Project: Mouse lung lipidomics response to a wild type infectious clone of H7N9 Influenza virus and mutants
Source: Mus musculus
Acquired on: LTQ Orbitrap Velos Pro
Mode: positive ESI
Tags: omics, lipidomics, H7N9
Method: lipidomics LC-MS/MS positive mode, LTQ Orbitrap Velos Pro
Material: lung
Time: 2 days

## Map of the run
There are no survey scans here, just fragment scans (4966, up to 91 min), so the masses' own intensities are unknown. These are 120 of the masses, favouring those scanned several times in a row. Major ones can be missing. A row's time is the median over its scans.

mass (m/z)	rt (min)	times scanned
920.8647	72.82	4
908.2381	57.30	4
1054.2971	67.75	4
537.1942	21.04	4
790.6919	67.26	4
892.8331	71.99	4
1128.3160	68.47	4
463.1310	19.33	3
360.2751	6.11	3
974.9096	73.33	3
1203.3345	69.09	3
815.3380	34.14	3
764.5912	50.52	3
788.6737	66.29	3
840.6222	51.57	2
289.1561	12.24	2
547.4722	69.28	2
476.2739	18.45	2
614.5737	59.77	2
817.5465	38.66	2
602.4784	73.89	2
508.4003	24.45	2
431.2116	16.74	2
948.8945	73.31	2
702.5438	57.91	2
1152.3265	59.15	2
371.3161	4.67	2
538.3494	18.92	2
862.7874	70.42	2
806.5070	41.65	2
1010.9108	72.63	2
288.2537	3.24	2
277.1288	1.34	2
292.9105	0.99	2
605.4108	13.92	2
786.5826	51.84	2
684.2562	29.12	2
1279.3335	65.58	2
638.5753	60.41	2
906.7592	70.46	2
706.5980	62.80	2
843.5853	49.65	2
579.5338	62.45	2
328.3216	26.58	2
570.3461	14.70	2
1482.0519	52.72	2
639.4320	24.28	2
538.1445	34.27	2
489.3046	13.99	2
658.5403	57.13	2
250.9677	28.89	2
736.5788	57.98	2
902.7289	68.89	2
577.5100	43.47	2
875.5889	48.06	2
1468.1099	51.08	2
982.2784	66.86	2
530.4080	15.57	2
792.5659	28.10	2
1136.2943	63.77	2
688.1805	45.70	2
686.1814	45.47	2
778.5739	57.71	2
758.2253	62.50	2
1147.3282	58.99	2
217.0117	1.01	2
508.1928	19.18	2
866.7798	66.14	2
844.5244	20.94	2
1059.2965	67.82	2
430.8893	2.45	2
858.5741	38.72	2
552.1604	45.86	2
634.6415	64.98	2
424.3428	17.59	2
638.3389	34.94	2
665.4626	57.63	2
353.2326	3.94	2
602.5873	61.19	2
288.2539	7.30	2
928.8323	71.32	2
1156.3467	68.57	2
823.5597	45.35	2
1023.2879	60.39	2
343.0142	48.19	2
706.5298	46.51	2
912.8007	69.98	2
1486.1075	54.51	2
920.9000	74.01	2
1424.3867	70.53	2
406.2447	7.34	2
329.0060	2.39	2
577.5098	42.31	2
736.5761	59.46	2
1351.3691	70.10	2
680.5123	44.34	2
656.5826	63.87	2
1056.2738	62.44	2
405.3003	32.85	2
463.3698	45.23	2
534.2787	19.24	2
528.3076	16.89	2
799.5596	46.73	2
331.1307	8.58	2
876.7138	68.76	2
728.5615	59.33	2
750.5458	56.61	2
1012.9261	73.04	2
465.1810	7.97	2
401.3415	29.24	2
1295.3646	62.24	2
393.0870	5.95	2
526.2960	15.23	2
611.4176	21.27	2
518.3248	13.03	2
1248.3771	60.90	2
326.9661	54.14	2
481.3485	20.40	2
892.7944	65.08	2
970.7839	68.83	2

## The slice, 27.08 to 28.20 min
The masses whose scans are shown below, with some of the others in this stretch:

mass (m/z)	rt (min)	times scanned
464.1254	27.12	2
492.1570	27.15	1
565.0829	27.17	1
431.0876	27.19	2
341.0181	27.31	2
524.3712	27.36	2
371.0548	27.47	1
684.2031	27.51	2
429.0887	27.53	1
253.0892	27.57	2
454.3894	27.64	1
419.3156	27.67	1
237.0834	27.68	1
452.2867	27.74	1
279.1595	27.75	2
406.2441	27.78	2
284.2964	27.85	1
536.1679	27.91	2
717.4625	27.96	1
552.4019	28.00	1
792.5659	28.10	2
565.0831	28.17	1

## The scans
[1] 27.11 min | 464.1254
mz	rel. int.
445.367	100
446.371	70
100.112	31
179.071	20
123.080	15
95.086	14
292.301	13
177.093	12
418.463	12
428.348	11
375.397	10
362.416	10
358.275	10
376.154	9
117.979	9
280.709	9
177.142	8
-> Small ions: 100.112 C6H14N+, 95.086 C7H11+. No confident formula. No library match.

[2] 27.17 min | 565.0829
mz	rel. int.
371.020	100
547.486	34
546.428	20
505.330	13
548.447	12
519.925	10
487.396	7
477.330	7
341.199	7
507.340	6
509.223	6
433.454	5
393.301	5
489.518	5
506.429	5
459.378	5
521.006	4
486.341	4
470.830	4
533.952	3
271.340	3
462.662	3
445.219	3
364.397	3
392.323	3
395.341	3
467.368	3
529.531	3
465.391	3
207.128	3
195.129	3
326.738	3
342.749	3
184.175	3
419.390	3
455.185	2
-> [M+H]+ of C16H26N2O16P2; a weak lead is dTDP-D-glucose, Cc1cn(C2CC(O)C(COP(=O)(O)OP(=O)(O)OC3OC(CO)C(O)C(O)C3O)O2)c(=O)[nH]c1=O or something close to it.

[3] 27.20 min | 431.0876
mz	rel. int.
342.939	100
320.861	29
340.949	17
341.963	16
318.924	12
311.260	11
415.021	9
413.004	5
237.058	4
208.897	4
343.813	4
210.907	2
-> Likely inorganic or metal-containing ion.

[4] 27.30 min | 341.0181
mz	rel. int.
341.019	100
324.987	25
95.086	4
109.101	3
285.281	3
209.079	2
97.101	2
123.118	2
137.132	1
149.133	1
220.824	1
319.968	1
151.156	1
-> Small ions: 137.132 C10H17+, 109.101 C8H13+, 97.101 C7H13+, 95.086 C7H11+. Tentative formulas, best first: C10H15O9P2+, score 0.28. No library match.

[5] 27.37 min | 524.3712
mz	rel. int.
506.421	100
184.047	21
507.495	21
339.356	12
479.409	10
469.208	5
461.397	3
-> Tentative composition C26H55NO7P+. Some main peaks are unassigned, so the spectrum may be mixed.

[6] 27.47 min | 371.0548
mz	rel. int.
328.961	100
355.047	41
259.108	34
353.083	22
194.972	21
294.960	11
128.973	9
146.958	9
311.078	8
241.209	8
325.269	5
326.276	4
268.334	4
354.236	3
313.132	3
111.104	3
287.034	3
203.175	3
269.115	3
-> Likely metal adduct ion. A better scan would help confirm this.

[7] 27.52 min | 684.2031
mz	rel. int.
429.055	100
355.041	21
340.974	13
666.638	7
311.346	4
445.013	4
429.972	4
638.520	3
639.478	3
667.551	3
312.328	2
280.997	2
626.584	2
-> Likely siloxane background ion. A better scan would help confirm this.

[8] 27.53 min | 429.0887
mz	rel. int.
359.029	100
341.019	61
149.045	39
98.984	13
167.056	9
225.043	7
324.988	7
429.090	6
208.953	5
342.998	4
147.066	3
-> Likely siloxane background ion.

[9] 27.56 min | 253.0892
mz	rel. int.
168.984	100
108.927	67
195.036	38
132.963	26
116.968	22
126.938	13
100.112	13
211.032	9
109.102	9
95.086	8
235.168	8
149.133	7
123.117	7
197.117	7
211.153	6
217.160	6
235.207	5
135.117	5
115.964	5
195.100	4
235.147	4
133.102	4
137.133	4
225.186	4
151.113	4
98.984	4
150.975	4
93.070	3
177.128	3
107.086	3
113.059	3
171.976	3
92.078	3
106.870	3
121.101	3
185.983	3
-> Small ions: 149.133 C11H17+, 123.117 C9H15+, 109.102 C8H13+, 95.086 C7H11+. No confident formula. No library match.

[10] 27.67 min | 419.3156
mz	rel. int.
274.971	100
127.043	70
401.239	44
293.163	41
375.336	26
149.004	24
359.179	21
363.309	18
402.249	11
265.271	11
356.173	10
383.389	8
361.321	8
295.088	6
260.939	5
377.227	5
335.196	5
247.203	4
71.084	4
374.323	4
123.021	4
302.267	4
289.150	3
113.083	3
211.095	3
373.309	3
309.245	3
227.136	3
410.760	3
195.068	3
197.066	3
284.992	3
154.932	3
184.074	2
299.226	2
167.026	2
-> Tentative composition C26H43O4+. A better scan would help confirm this. Some main peaks are unassigned, so the spectrum may be mixed.

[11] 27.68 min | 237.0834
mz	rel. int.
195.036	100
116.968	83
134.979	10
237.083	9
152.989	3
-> Likely inorganic or metal-containing ion.

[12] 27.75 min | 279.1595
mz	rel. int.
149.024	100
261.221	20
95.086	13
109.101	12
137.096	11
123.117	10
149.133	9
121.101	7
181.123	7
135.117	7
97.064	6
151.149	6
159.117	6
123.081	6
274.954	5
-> C16H23O4+; most likely C16H22O4 as [M+H]+. No structure assigned. Likely class: Benzene and substituted derivatives.
Annotated peaks: 95.086 C7H11+ (C9H12O4 lost); 97.064 C6H9O+ (C10H14O3 lost); 109.101 C8H13+ (C8H10O4 lost); 121.101 C9H13+ (C7H10O4 lost); 123.081 C8H11O+ (C8H12O3 lost); 123.117 C9H15+ (C7H8O4 lost); 135.117 C10H15+ (C6H8O4 lost); 137.096 C9H13O+ (C7H10O3 lost); 149.024 C8H5O3+ (C8H18O lost); 149.133 C11H17+ (C5H6O4 lost); 151.149 C11H19+ (C5H4O4 lost); 159.117 C12H15+ (C4H8O4 lost); 181.123 C11H17O2+ (C5H6O2 lost)

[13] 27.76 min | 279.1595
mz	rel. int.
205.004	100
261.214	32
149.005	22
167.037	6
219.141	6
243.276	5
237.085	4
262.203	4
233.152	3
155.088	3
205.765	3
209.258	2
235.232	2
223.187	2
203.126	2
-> Ion formula C16H23O4+; adduct and structure open. A better scan would help confirm this. Some main peaks are unassigned, so the spectrum may be mixed.

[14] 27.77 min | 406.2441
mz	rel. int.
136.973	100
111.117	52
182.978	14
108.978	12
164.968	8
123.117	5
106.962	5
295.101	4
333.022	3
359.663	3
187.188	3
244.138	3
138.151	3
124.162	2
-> Small ions: 111.117 C8H15+. Tentative formulas, best first: C20H40NO3S2+, score 0.37. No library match.

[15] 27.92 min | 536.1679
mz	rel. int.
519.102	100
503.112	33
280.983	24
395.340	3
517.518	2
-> Likely siloxane background ion. A better scan would help confirm this.

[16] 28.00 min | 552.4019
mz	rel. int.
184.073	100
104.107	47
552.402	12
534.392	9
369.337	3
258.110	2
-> lysophosphatidylcholine; LPC 20:0; C28H58NO7P; [M+H]+.
Annotated peaks: 104.107 C5H14NO+; 184.073 C5H15NO4P+; 534.392 C28H57NO6P+ (H2O lost); 552.402 precursor

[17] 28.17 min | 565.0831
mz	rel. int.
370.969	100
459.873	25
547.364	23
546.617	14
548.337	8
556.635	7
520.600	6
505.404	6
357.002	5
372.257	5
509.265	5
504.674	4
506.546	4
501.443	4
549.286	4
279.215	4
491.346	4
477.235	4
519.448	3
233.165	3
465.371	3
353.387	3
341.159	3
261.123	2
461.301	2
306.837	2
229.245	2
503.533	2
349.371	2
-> [M+H]+ of C16H26N2O16P2; a weak lead is dTDP-D-glucose, Cc1cn(C2CC(O)C(COP(=O)(O)OP(=O)(O)OC3OC(CO)C(O)C(O)C3O)O2)c(=O)[nH]c1=O or something close to it.
Annotated peaks: 357.002 C13H10O10P+; 370.969 C8H9N2O11P2+ (C8H18O5 lost)

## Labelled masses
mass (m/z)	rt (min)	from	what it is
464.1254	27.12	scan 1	unassigned
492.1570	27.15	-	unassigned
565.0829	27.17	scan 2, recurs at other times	tentatively dTDP-D-glucose or an isomer, C16H26N2O16P2 [M+H]+ (perhaps background, or a peak's tail)
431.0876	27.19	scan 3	probably an inorganic or metal-containing ion
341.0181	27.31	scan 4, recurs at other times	unassigned (perhaps background, or a peak's tail)
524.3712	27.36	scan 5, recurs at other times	tentatively C26H55NO7P+ (the spectrum may be mixed) (perhaps background, or a peak's tail)
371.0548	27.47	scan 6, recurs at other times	probably a metal adduct ion (perhaps background, or a peak's tail)
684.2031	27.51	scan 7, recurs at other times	probably a siloxane background ion (perhaps background, or a peak's tail)
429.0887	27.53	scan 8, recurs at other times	probably a siloxane background ion (perhaps background, or a peak's tail)
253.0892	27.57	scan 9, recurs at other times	unassigned (perhaps background, or a peak's tail)
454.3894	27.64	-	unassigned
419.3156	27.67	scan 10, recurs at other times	tentatively C26H43O4+ (the spectrum may be mixed) (perhaps background, or a peak's tail)
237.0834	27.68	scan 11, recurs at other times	probably an inorganic or metal-containing ion (perhaps background, or a peak's tail)
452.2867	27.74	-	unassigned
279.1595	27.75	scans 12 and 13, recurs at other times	probably C16H22O4 [M+H]+ (perhaps background, or a peak's tail)
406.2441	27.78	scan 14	unassigned
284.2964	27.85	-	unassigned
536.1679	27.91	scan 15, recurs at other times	probably a siloxane background ion (perhaps background, or a peak's tail)
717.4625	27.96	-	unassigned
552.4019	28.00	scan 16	LPC 20:0, C28H58NO7P [M+H]+
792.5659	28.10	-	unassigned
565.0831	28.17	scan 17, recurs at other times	tentatively dTDP-D-glucose or an isomer, C16H26N2O16P2 [M+H]+ (perhaps background, or a peak's tail)